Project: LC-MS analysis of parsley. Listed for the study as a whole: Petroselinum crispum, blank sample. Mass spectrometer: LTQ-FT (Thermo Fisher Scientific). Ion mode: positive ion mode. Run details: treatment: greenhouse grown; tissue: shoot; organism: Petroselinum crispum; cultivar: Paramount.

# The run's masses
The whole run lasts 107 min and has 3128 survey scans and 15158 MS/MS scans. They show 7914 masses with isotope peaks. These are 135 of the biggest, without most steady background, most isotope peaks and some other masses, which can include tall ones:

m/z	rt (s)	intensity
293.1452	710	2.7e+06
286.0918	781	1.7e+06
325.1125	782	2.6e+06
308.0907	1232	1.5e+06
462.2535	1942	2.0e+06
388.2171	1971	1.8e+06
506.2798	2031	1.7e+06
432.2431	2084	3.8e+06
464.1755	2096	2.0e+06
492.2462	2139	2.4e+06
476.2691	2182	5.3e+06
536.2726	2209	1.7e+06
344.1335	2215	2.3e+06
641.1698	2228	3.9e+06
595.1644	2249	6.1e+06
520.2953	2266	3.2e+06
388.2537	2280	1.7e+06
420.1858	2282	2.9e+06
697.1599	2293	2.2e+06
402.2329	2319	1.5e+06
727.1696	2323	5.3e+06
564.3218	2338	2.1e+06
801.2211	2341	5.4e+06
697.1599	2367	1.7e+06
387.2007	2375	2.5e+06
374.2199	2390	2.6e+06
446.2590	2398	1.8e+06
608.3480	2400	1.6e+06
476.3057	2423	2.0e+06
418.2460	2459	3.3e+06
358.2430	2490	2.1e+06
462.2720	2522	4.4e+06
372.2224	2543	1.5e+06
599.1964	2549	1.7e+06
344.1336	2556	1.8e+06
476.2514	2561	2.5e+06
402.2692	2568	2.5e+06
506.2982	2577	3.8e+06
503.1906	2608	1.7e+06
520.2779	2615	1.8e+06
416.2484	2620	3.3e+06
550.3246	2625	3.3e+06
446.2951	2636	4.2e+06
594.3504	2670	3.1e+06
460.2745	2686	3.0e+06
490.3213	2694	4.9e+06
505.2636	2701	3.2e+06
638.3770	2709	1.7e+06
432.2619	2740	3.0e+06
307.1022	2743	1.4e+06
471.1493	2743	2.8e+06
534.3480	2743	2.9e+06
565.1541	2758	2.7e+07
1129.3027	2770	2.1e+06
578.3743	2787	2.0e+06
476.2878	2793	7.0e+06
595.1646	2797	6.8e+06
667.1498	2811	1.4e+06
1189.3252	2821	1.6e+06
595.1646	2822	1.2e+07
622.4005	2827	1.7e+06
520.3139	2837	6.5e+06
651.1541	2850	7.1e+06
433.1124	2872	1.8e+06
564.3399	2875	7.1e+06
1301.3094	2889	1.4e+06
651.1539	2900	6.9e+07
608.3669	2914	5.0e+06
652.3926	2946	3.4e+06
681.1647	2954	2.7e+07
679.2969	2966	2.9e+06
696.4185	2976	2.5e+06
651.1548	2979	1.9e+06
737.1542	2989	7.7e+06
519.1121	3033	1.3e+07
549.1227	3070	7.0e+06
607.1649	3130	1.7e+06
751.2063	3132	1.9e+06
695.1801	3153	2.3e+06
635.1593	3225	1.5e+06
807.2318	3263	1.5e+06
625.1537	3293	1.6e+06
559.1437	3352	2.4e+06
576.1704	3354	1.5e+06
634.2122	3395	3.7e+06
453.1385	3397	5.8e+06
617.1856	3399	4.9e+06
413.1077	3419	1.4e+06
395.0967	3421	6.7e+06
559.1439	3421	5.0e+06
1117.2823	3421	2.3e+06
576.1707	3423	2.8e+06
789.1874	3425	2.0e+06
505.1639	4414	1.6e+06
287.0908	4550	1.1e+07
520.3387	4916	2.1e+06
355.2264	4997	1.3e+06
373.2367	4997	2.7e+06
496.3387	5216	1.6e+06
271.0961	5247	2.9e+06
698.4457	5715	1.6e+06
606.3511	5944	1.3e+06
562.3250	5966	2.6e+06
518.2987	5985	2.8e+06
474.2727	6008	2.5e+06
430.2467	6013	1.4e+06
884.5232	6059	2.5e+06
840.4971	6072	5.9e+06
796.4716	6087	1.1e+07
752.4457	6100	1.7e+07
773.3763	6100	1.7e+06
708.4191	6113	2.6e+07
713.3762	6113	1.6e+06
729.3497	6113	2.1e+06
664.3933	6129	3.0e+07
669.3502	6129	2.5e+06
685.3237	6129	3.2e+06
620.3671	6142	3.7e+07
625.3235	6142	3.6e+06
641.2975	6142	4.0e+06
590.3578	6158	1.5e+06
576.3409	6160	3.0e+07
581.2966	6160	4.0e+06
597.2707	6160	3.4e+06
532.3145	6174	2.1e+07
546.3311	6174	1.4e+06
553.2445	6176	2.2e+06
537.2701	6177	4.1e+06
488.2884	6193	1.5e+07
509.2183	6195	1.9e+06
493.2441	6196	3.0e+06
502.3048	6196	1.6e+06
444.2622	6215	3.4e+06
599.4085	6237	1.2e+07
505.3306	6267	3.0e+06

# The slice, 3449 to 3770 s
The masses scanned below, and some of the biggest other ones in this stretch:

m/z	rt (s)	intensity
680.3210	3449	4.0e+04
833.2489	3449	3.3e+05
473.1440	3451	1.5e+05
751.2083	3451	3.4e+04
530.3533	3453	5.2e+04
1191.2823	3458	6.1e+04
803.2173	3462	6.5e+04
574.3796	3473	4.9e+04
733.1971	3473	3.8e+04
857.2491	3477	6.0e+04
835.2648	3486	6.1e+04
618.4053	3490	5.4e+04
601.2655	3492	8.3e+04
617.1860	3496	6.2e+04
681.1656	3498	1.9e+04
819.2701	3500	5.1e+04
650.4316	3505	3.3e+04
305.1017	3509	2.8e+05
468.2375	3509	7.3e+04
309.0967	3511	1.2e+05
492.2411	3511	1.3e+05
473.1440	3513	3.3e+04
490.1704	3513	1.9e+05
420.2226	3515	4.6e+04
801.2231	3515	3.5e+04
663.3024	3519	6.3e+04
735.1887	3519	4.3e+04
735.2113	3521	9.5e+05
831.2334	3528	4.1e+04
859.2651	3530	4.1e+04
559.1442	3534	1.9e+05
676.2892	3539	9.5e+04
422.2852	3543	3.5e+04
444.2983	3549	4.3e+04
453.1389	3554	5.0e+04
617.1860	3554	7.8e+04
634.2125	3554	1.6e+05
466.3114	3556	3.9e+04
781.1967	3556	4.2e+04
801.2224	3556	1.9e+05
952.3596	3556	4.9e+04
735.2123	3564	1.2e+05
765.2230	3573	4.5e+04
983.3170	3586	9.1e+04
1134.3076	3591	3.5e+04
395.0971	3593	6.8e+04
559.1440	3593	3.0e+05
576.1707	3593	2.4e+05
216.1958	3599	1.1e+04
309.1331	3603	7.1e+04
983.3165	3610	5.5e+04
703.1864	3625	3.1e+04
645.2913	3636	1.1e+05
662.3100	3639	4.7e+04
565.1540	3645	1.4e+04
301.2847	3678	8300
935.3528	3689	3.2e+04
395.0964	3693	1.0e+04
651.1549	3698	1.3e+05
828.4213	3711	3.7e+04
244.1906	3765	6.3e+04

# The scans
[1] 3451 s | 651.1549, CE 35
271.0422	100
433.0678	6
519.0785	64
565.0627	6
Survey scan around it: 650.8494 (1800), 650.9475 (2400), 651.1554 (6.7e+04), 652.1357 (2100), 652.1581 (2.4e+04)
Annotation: Composition C29H31O17+; not identified further. A better scan would help confirm this.

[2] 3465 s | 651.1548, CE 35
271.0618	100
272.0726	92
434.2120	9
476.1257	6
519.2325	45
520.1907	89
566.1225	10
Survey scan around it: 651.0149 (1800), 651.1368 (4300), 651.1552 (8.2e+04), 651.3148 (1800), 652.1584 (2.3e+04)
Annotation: Composition C29H31O17+; not identified further. A better scan would help confirm this.

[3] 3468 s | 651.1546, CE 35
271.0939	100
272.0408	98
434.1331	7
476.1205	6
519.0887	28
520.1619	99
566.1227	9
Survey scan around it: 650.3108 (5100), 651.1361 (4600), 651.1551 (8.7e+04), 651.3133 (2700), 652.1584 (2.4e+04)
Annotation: Composition C29H31O17+; not identified further. A better scan would help confirm this.

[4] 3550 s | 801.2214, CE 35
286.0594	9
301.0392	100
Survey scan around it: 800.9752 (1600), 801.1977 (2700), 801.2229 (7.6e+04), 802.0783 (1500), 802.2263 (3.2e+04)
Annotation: Ion formula probably C38H41O19+. A better scan would help confirm this.
Annotated peaks:
m/z 301.0392 C8H13O12+

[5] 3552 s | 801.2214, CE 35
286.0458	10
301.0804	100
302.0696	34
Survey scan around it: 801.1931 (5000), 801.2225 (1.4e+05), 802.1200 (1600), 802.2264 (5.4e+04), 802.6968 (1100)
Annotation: Ion formula probably C38H41O19+. A better scan would help confirm this. Much of the strong signal is not assigned to this ion.

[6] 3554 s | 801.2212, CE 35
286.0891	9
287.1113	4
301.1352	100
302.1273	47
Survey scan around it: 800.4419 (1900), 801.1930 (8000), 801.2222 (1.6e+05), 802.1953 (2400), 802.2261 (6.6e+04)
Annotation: Ion formula probably C38H41O19+. A better scan would help confirm this. Much of the strong signal is not assigned to this ion.

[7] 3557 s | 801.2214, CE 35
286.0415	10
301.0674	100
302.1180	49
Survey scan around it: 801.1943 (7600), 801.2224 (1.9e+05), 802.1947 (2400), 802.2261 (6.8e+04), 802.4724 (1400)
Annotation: Ion formula probably C38H41O19+. A better scan would help confirm this.

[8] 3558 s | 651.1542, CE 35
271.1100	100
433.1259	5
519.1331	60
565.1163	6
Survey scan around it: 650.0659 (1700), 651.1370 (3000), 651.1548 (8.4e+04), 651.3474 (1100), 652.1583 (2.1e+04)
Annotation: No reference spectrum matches. Tentative formulas, best first: C27H32NaO17+ 0.17; C23H32N4O16P+ 0.14.

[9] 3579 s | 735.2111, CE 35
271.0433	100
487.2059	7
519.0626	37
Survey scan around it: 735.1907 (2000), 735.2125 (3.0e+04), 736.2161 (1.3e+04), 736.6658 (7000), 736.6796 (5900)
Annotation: Ion formula probably C32H40NaO18+.
Annotated peaks:
m/z 271.0433 C9H12NaO8+
m/z 519.0626 C19H19O17+

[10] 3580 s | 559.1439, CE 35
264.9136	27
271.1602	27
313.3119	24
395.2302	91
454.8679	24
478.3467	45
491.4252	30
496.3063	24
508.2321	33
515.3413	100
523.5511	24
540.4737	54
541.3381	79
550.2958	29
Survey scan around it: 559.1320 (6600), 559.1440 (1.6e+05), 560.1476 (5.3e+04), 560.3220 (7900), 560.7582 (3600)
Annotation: Ion formula probably C27H27O13+. Much of the strong signal is not assigned to this ion.

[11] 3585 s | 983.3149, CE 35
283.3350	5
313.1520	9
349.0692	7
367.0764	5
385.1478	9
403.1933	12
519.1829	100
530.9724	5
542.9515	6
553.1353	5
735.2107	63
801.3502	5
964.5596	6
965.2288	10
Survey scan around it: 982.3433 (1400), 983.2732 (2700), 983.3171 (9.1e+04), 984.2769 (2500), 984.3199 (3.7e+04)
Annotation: Ion formula probably C46H56NaO22+.
Annotated peaks:
m/z 283.3350 C20H43+
m/z 403.1933 C17H32NaO9+
m/z 519.1829 C24H32NaO11+

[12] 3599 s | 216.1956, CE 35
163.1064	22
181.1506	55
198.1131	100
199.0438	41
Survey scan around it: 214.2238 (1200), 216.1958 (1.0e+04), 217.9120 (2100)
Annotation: Ion formula probably C12H26NO2+. Much of the strong signal is not assigned to this ion.

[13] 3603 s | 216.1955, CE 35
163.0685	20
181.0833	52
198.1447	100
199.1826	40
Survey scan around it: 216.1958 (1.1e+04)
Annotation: Ion formula probably C12H26NO2+. Much of the strong signal is not assigned to this ion.

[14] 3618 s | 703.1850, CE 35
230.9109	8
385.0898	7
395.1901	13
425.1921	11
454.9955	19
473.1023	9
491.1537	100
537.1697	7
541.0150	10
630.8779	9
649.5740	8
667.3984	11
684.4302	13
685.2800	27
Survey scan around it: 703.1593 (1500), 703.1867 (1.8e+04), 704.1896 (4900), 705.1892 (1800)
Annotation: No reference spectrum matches. No confident formula.

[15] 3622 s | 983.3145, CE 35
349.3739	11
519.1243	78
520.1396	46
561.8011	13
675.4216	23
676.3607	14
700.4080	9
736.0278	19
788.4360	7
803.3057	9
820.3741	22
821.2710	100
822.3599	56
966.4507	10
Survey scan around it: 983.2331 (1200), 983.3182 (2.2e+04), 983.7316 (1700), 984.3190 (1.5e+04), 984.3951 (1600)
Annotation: Ion formula probably C46H56NaO22+.

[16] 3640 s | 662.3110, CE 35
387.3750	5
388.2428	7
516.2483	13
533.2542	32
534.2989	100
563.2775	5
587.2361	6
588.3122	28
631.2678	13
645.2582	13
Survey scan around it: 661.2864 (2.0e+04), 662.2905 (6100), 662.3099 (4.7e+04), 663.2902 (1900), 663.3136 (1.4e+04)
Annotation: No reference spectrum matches. No confident formula. Precursor loses CH5N to 631.2678, C2H2O3 to 588.3122.

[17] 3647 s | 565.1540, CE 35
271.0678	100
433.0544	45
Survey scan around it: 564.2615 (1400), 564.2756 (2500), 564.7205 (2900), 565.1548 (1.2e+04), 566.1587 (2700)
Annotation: Ion formula probably C26H29O14+. A better scan would help confirm this.

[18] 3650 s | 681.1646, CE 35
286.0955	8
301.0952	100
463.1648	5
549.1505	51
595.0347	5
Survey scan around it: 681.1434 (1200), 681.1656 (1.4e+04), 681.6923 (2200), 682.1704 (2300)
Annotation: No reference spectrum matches. Tentative formulas, best first: C24H34N4O17P+ 0.09.

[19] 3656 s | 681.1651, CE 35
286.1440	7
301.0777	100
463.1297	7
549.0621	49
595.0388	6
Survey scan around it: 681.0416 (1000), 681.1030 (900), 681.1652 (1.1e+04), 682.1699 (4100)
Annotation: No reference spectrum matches. Tentative formulas, best first: C24H34N4O17P+ 0.10.

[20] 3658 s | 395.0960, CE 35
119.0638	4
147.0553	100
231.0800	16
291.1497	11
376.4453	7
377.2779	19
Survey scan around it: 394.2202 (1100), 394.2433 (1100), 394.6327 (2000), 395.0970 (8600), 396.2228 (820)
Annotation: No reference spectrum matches. Tentative formulas, best first: C22H20ClN2OS+ 0.11.

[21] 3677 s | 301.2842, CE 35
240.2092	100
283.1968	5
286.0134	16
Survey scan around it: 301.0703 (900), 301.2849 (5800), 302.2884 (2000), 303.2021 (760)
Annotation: Ion formula probably C17H37N2O2+. A better scan would help confirm this.
Ranked candidates for C17H36N2O2 [M+H]+:
lauramidopropyl dimethylamine oxide, CCCCCCCCCCCC(=O)NCCC[N+](C)(C)[O-]: 0.25
none of these: 0.75

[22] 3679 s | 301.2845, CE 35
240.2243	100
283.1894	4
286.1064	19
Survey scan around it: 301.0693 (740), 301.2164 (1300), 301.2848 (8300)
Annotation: Ion formula probably C17H37N2O2+. A better scan would help confirm this. Much of the strong signal is not assigned to this ion.

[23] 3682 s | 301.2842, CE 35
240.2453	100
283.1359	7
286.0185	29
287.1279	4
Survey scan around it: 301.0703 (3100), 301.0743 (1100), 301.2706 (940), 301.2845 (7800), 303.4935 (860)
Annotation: Ion formula probably C17H37N2O2+. A better scan would help confirm this.
Ranked candidates for C17H36N2O2 [M+H]+:
lauramidopropyl dimethylamine oxide, CCCCCCCCCCCC(=O)NCCC[N+](C)(C)[O-]: 0.25
none of these: 0.75

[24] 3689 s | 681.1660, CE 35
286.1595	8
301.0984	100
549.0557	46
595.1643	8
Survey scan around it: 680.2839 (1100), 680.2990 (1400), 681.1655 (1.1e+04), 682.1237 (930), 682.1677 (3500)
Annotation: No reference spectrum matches. Tentative formulas, best first: C22H39N2O18P2+ 0.40.

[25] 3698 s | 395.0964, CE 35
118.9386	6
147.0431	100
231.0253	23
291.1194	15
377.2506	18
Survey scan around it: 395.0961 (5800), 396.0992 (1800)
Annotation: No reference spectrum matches. Tentative formulas, best first: C12H20N4O9P+ 0.39.

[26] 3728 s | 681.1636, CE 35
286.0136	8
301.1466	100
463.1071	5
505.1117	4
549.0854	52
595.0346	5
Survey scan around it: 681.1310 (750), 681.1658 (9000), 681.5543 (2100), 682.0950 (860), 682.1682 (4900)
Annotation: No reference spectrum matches. Tentative formulas, best first: C37H30ClN2O9+ 0.14.

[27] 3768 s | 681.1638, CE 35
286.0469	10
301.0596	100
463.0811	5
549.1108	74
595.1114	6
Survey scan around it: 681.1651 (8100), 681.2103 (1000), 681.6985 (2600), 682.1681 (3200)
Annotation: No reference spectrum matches. Tentative formulas, best first: C41H27F2N2O4S+ 0.30.

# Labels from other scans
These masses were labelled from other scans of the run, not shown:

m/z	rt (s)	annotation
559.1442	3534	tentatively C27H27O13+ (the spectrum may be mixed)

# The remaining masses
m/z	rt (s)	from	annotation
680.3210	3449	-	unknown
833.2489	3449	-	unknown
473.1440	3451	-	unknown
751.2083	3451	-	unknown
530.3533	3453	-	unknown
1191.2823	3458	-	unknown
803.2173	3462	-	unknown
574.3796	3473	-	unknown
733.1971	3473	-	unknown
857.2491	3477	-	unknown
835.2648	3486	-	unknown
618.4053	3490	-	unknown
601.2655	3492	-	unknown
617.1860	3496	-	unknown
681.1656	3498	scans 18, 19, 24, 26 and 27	unknown
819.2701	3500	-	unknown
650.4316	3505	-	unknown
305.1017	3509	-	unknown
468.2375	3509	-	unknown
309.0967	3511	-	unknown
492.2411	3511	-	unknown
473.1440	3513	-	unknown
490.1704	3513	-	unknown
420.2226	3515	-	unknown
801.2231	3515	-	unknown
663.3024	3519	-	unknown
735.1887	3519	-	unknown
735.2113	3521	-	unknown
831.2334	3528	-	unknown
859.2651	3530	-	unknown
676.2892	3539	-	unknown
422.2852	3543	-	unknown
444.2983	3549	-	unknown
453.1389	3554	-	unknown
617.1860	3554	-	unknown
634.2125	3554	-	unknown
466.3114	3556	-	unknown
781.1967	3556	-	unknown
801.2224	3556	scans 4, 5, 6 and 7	tentatively C38H41O19+
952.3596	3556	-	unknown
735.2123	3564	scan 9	tentatively C32H40NaO18+
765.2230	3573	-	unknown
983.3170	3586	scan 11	tentatively C46H56NaO22+
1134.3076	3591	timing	probably [2M+NH4]+ of the molecule that gives 559.1440 (tentatively C27H26O13)
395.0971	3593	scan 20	unknown
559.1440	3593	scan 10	tentatively C27H27O13+ (the spectrum may be mixed), which with 576.1707 and 1134.3076 fits [M+H]+ of C27H26O13
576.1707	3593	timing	probably [M+NH4]+ of the molecule that gives 559.1440 (tentatively C27H26O13)
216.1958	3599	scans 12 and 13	tentatively C12H26NO2+ (the spectrum may be mixed)
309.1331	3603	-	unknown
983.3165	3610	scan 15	tentatively C46H56NaO22+
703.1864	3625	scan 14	unknown
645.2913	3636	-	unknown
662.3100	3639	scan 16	unknown
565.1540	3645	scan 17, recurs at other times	tentatively C26H29O14+ (perhaps background, or a peak's tail)
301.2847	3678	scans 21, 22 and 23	tentatively C17H37N2O2+
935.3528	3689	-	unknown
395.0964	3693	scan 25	unknown
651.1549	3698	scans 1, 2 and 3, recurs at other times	probably C29H31O17+ (perhaps background, or a peak's tail)
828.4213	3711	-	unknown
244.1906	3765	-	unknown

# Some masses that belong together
- At 3593 s, 3 masses probably come from one molecule, C27H26O13: 559.1440 [M+H]+, 576.1707 [M+NH4]+ and 1134.3076 [2M+NH4]+.